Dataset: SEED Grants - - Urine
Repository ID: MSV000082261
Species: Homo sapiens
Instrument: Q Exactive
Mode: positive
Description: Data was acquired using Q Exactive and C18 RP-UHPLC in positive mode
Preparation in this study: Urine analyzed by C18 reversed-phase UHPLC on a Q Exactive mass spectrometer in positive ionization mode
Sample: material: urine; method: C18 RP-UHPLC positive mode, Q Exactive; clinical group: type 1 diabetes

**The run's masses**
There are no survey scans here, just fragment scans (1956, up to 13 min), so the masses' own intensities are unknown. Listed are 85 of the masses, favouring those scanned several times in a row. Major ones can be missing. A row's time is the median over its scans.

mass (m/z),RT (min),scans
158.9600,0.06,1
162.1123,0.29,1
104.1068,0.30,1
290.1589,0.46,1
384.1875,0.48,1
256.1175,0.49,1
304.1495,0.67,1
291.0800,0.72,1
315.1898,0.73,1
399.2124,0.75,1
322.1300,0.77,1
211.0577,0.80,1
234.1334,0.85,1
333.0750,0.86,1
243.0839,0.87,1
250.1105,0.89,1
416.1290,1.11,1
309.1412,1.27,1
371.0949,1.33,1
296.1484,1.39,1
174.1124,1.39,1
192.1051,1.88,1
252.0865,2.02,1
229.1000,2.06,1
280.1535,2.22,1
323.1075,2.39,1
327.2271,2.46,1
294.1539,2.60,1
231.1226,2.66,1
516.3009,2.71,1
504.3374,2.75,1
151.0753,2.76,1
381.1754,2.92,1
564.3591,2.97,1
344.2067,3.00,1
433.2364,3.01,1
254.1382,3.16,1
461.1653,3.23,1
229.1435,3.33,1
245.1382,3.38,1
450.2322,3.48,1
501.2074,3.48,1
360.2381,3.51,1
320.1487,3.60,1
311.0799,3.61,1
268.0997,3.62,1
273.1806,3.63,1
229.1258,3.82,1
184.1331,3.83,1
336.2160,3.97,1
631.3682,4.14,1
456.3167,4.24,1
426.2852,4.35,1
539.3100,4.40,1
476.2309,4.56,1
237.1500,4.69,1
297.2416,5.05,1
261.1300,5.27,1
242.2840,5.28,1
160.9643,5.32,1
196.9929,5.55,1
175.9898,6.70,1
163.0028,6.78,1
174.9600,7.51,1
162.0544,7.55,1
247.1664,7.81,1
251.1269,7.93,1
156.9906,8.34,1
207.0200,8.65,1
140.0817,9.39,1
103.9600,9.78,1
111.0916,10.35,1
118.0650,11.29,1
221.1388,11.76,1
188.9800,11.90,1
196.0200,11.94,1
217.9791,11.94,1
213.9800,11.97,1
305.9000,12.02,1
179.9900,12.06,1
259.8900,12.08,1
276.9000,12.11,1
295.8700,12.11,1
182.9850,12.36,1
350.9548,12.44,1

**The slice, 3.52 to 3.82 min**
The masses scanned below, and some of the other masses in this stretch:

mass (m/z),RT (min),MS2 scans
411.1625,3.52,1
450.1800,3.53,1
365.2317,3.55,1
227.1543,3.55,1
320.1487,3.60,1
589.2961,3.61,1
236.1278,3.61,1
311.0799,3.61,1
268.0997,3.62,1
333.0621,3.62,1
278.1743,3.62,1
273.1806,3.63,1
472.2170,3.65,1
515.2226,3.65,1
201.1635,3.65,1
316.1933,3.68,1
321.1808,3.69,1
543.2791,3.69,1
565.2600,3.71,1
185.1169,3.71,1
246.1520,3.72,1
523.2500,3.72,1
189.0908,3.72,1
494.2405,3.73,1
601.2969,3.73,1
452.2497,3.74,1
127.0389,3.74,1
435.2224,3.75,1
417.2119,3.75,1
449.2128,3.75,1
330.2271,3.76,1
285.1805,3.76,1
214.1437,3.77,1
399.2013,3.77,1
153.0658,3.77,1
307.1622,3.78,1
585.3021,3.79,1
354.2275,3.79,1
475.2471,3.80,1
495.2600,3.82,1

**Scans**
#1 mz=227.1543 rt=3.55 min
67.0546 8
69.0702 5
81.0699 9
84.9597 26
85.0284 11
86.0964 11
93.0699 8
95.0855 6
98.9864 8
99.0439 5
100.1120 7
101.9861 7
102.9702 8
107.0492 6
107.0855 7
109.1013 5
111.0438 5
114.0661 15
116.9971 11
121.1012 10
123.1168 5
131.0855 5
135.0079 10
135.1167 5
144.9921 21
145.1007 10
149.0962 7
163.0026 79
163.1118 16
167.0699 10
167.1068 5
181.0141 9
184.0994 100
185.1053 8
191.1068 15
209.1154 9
N-Isopropyl-N-phenyl-p-phenylenediamine, CC(C)Nc1ccc(Nc2ccccc2)cc1 or a close isomer (C15H18N2, [M+H]+). Some main peaks are unassigned, so the spectrum may be mixed.

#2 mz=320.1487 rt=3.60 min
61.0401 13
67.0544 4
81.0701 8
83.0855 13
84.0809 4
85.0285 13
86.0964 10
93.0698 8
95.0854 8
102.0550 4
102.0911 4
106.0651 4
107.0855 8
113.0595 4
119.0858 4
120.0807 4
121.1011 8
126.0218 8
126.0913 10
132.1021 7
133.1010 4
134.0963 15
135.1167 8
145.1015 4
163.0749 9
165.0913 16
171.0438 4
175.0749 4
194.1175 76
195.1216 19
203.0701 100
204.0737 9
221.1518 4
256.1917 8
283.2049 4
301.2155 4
Likely formula C17H21NO5 ([M+H]+, ion C17H22NO5+). Confidence 0.78.
Ranked candidates for C17H21NO5 [M+H]+:
  15% COc1cc(C=CC=CC(=O)NC(C(=O)O)C(C)C)ccc1O (in silico)
  85% other
Annotated peaks:
  81.0701 C6H9+
  83.0855 C6H11+
  85.0285 C4H5O2+
  86.0964 C5H12N+
  93.0698 C7H9+
  95.0854 C7H11+
  107.0855 C8H11+
  113.0595 C6H9O2+
  120.0807 C8H10N+
  121.1011 C9H13+
  126.0913 C7H12NO+
  132.1021 C6H14NO2+
  134.0963 C9H12N+
  135.1167 C10H15+
  145.1015 C11H13+
  163.0749 C10H11O2+
  165.0913 C10H13O2+
  171.0438 C11H7O2+
  175.0749 C11H11O2+
  194.1175 C11H16NO2+
  203.0701 C12H11O3+

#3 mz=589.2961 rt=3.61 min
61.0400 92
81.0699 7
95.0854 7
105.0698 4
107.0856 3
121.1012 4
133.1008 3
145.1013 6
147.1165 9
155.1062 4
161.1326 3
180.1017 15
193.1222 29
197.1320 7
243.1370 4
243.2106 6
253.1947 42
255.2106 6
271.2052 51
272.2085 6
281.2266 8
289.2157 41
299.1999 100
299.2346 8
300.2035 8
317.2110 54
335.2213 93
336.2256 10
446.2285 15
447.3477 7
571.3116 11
Low-mass fragments fit 147.1165 C11H15+, 145.1013 C11H13+, 95.0854 C7H11+, 81.0699 C6H9+. Formula candidates: C27H45N2O12+ 0.29. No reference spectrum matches.

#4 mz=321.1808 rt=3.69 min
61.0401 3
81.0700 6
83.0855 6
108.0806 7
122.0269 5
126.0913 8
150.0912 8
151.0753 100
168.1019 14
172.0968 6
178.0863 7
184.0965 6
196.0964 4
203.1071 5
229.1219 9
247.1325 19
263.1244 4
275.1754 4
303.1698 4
Likely formula C17H24N2O4 ([M+H]+, ion C17H25N2O4+). This scan alone may not settle the call. Confidence 0.77.
Annotated peaks:
  81.0700 C6H9+
  83.0855 C6H11+
  108.0806 C7H10N+
  126.0913 C7H12NO+
  150.0912 C9H12NO+
  151.0753 C9H11O2+
  168.1019 C9H14NO2+
  172.0968 C8H14NO3+
  178.0863 C10H12NO2+
  184.0965 C9H14NO3+
  196.0964 C10H14NO3+
  203.1071 C13H15O2+
  229.1219 C15H17O2+
  247.1325 C15H19O3+

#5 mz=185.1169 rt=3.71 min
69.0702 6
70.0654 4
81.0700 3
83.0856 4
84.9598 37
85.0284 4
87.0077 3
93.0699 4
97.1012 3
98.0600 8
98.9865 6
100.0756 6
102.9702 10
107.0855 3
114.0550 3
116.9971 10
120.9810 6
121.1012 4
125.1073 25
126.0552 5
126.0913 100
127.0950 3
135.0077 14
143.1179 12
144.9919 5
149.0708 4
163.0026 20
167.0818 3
Best ion formula, uncertain: C10H17O3+. Some main peaks are unassigned, so the spectrum may be mixed.

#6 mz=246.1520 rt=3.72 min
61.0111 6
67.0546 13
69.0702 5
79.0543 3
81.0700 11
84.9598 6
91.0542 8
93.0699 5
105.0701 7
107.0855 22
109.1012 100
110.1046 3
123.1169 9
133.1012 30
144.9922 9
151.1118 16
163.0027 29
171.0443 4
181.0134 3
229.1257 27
Likely formula C12H20O2S ([M+NH4]+, ion C12H24NO2S+). Confidence 0.77.
Annotated peaks:
  61.0111 C2H5S+
  67.0546 C5H7+
  69.0702 C5H9+
  81.0700 C6H9+
  91.0542 C7H7+
  93.0699 C7H9+
  105.0701 C8H9+
  107.0855 C8H11+
  109.1012 C8H13+
  123.1169 C9H15+
  133.1012 C10H13+
  151.1118 C10H15O+
  229.1257 C12H21O2S+

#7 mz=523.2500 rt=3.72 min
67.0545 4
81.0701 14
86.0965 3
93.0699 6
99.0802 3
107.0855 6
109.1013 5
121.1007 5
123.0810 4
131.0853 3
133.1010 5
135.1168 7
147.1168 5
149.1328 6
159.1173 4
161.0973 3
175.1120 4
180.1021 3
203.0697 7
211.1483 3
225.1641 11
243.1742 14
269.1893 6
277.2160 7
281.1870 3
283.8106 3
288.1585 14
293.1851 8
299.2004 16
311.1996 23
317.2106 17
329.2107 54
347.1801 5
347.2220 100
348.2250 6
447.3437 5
Low-mass fragments fit 149.1328 C11H17+, 135.1168 C10H15+, 133.1010 C10H13+, 121.1007 C9H13+, 107.0855 C8H11+, 93.0699 C7H9+, 81.0701 C6H9+. Formula candidates: C22H39N2O12+ 0.30. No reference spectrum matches.

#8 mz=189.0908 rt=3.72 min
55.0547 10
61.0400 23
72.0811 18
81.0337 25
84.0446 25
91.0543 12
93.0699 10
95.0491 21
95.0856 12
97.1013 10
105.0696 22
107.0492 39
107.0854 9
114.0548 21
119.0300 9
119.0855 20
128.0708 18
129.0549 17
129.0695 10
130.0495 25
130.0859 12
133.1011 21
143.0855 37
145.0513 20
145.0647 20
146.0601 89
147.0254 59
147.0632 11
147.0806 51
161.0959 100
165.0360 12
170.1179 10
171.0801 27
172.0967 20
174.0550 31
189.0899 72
Best ion formula, uncertain: C12H13O2+.

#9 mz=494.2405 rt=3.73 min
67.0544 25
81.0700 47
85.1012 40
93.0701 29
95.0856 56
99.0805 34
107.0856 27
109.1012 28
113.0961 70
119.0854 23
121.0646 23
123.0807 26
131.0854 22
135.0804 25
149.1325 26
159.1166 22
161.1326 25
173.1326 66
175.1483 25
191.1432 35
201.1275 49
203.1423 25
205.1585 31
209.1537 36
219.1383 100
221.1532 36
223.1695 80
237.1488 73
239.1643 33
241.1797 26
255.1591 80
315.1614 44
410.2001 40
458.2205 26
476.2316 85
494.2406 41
Neutral losses: H2O to 476.2316, 2 H2O to 458.2205. Low-mass fragments fit 173.1326 C13H17+, 161.1326 C12H17+, 159.1166 C12H15+, 149.1325 C11H17+, 135.0804 C9H11O+, 131.0854 C10H11+, 123.0807 C8H11O+, 121.0646 C8H9O+, 119.0854 C9H11+, 113.0961 C7H13O+, 109.1012 C8H13+, 107.0856 C8H11+, 99.0805 C6H11O+, 95.0856 C7H11+, 93.0701 C7H9+, 85.1012 C6H13+, 81.0700 C6H9+, 67.0544 C5H7+. Formula candidates: C22H40NO9S+ 0.35. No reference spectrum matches.

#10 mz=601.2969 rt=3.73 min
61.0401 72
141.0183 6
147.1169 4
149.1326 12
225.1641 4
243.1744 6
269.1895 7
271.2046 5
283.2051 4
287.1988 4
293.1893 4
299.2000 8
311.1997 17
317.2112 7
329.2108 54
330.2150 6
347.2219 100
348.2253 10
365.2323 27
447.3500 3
Low-mass fragments fit 149.1326 C11H17+, 141.0183 C6H5O4+. Formula candidates: C28H45N2O12+ 0.17. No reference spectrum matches.

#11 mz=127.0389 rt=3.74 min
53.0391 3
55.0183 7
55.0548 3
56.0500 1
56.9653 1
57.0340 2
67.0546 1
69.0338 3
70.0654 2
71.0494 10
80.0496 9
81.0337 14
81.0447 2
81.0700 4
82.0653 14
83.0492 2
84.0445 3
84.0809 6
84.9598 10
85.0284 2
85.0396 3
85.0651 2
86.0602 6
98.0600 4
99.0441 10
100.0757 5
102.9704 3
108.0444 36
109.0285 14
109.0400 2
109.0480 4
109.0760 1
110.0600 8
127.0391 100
Neutral losses: H2O to 109.0285, CO to 99.0441, CH2O2 to 81.0337. Low-mass fragments fit 109.0285 C6H5O2+, 99.0441 C5H7O2+, 85.0396 C3H5N2O+, 85.0284 C4H5O2+, 83.0492 C5H7O+, 81.0447 C4H5N2+, 81.0337 C5H5O+, 71.0494 C4H7O+, 69.0338 C4H5O+, 57.0340 C3H5O+, 55.0548 C4H7+, 55.0183 C3H3O+, 53.0391 C4H5+. No formula scored well. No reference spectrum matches.

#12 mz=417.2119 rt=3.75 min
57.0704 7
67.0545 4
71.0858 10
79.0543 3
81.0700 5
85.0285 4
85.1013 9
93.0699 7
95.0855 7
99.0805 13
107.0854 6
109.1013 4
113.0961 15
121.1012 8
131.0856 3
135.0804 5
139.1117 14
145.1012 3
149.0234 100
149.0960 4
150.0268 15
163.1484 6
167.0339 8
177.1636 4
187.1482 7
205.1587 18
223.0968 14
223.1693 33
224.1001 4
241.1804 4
Best ion formula, uncertain: C20H33O9+. Confidence 0.81.
Annotated peaks:
  57.0704 C4H9+
  71.0858 C5H11+
  81.0700 C6H9+
  85.1013 C6H13+
  93.0699 C7H9+
  95.0855 C7H11+
  99.0805 C6H11O+
  107.0854 C8H11+
  109.1013 C8H13+
  113.0961 C7H13O+
  121.1012 C9H13+
  135.0804 C9H11O+
  139.1117 C9H15O+
  149.0234 C8H5O3+
  163.1484 C12H19+
  167.0339 C8H7O4+
  187.1482 C14H19+
  205.1587 C14H21O+
  223.0968 C12H15O4+
  223.1693 C14H23O2+

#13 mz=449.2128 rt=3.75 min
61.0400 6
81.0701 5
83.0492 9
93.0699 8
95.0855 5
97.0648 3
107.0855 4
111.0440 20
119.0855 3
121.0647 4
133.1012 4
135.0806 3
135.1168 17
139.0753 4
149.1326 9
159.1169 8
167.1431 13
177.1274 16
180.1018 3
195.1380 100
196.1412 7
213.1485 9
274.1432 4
Formula candidates: C19H33N2O10+ 0.79. Under C19H33N2O10+: fragments: 274.1432 C16H20NO3+, 213.1485 C12H21O3+, 195.1380 C12H19O2+, 177.1274 C12H17O+, 167.1431 C11H19O+, 159.1169 C12H15+, 149.1326 C11H17+, 139.0753 C8H11O2+, 135.1168 C10H15+, 133.1012 C10H13+, 121.0647 C8H9O+, 111.0440 C6H7O2+, 95.0855 C7H11+, 93.0699 C7H9+, 83.0492 C5H7O+, 81.0701 C6H9+. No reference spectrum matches.

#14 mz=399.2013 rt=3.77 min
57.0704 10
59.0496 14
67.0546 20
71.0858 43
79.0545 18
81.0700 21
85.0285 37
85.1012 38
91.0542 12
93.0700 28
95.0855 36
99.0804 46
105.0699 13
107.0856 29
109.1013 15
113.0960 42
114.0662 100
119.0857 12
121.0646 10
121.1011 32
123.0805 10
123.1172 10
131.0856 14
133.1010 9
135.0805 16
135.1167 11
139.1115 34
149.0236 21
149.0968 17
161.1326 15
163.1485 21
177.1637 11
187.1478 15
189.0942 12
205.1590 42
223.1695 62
Ion formula C20H31O8+; adduct and structure open. Confidence 0.93.
Annotated peaks:
  57.0704 C4H9+
  59.0496 C3H7O+
  67.0546 C5H7+
  71.0858 C5H11+
  79.0545 C6H7+
  81.0700 C6H9+
  85.0285 C4H5O2+
  85.1012 C6H13+
  91.0542 C7H7+
  93.0700 C7H9+
  95.0855 C7H11+
  99.0804 C6H11O+
  105.0699 C8H9+
  107.0856 C8H11+
  109.1013 C8H13+
  113.0960 C7H13O+
  119.0857 C9H11+
  121.0646 C8H9O+
  121.1011 C9H13+
  123.0805 C8H11O+
  123.1172 C9H15+
  131.0856 C10H11+
  133.1010 C10H13+
  135.0805 C9H11O+
  135.1167 C10H15+
  139.1115 C9H15O+
  149.0236 C8H5O3+
  149.0968 C10H13O+
  161.1326 C12H17+
  163.1485 C12H19+
  177.1637 C13H21+
  187.1478 C14H19+
  205.1590 C14H21O+
  223.1695 C14H23O2+

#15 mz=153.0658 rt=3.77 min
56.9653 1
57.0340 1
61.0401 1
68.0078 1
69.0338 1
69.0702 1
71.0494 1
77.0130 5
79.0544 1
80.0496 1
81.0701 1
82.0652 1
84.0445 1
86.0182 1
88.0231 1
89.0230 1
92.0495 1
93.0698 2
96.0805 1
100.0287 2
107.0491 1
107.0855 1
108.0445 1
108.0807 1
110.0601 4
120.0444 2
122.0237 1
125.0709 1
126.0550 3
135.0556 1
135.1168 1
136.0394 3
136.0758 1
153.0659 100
[M+H]+ of C7H8N2O2, probably N1-Methyl-2-pyridone-5-carboxamide, Cn1cc(C(N)=O)ccc1=O. Confidence 0.84.
Ranked candidates for C7H8N2O2 [M+H]+:
  84% N1-Methyl-2-pyridone-5-carboxamide, Cn1cc(C(N)=O)ccc1=O
  16% other
Annotated peaks:
  57.0340 C3H5O+
  69.0338 C4H5O+
  69.0702 C5H9+
  71.0494 C4H7O+
  77.0130 C4HN2+
  79.0544 C6H7+
  80.0496 C5H6N+
  81.0701 C6H9+
  82.0652 C5H8N+
  84.0445 C4H6NO+
  92.0495 C6H6N+
  108.0445 C6H6NO+
  110.0601 C6H8NO+
  122.0237 C6H4NO2+
  125.0709 C6H9N2O+
  126.0550 C6H8NO2+
  135.0556 C7H7N2O+
  136.0394 C7H6NO2+
  153.0659 C7H9N2O2+ precursor

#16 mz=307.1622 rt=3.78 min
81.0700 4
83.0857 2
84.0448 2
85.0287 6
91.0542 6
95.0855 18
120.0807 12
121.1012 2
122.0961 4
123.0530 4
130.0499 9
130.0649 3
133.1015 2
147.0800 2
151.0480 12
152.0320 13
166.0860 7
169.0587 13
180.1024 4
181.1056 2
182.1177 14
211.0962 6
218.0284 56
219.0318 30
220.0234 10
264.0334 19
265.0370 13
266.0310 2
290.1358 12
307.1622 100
Likely formula C14H24N2O4 ([M+Na]+, ion C14H24N2NaO4+). This scan alone may not settle the call. Confidence 0.92.
Annotated peaks:
  81.0700 C6H9+
  85.0287 C4H5O2+
  91.0542 C7H7+
  95.0855 C7H11+
  120.0807 C8H10N+
  122.0961 C8H12N+
  123.0530 C4H8N2NaO+
  130.0499 C5H8NO3+
  130.0649 C9H8N+
  151.0480 C5H8N2NaO2+
  152.0320 C5H7NNaO3+
  166.0860 C9H12NO2+
  169.0587 C5H10N2NaO3+
  180.1024 C10H14NO2+
  182.1177 C10H16NO2+
  211.0962 C11H15O4+
  290.1358 C14H21NNaO4+
  307.1622 C14H24N2NaO4+ precursor

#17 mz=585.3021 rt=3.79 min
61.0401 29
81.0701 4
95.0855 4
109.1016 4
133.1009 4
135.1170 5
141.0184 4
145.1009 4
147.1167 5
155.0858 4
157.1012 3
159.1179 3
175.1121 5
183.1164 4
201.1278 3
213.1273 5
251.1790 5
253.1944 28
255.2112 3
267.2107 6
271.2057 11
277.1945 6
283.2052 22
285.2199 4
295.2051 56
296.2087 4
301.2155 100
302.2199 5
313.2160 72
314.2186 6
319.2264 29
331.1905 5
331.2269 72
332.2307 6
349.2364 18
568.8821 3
Low-mass fragments fit 147.1167 C11H15+, 135.1170 C10H15+. Formula candidates: C28H45N2O11+ 0.16. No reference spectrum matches.

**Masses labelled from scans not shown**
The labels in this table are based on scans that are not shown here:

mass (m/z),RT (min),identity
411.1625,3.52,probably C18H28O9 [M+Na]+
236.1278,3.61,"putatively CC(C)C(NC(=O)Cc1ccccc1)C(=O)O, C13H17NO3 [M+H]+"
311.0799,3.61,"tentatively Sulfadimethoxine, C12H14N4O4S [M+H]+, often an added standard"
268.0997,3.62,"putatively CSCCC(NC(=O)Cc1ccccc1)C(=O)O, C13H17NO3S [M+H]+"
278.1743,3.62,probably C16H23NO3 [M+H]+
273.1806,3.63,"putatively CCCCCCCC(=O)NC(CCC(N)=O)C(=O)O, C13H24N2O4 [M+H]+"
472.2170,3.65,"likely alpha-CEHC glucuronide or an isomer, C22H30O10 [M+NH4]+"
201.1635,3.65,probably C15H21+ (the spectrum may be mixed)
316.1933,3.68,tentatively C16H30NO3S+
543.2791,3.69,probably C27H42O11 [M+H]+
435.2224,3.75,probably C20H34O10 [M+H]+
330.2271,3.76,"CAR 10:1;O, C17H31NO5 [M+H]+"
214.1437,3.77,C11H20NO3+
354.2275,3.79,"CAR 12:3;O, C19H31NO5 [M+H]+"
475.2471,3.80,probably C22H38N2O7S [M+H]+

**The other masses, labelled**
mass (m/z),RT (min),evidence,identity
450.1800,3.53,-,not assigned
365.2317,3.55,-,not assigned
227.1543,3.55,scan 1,"likely N-Isopropyl-N-phenyl-p-phenylenediamine or an isomer, C15H18N2 [M+H]+ (the spectrum may be mixed), usually a lab contaminant"
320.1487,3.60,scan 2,probably C17H21NO5 [M+H]+
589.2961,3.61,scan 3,not assigned
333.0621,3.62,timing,"probably [M+Na]+ of the molecule that gives 311.0799 (tentatively Sulfadimethoxine), often an added standard"
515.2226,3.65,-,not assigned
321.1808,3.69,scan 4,probably C17H24N2O4 [M+H]+
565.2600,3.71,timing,probably [M+Na]+ of the molecule that gives 543.2791 (C27H42O11)
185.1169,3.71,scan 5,tentatively C10H17O3+ (the spectrum may be mixed)
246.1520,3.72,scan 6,probably C12H20O2S [M+NH4]+
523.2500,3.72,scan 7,not assigned
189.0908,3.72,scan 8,tentatively C12H13O2+
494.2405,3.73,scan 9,not assigned
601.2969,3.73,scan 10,not assigned
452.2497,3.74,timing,probably [M+NH4]+ of the molecule that gives 435.2224 (C20H34O10)
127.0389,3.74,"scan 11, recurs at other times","not assigned (perhaps background, or a peak's tail)"
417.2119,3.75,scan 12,tentatively C20H33O9+
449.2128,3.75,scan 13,not assigned
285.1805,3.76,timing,probably [M+H]+ of the molecule that gives 307.1622 (C14H24N2O4)
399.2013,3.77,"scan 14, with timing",probably [M+H-2H2O]+ of the molecule that gives 435.2224 (C20H34O10)
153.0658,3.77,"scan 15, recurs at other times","likely N1-Methyl-2-pyridone-5-carboxamide, C7H8N2O2 [M+H]+ (perhaps background, or a peak's tail)"
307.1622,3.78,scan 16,probably C14H24N2O4 [M+Na]+
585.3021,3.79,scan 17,not assigned
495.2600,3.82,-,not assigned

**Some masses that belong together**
- At 3.61 min, 2 masses probably come from one molecule, tentatively Sulfadimethoxine (C12H14N4O4S), often an added standard: 311.0799 [M+H]+ and 333.0621 [M+Na]+.
- At 3.69 min, 2 masses probably come from one molecule, C27H42O11: 543.2791 [M+H]+ and 565.2600 [M+Na]+.
- At 3.75 min, 3 masses probably come from one molecule, C20H34O10: 435.2224 [M+H]+, 452.2497 [M+NH4]+ and 399.2013 [M+H-2H2O]+.
- At 3.78 min, 2 masses probably come from one molecule, C14H24N2O4: 307.1622 [M+Na]+ and 285.1805 [M+H]+.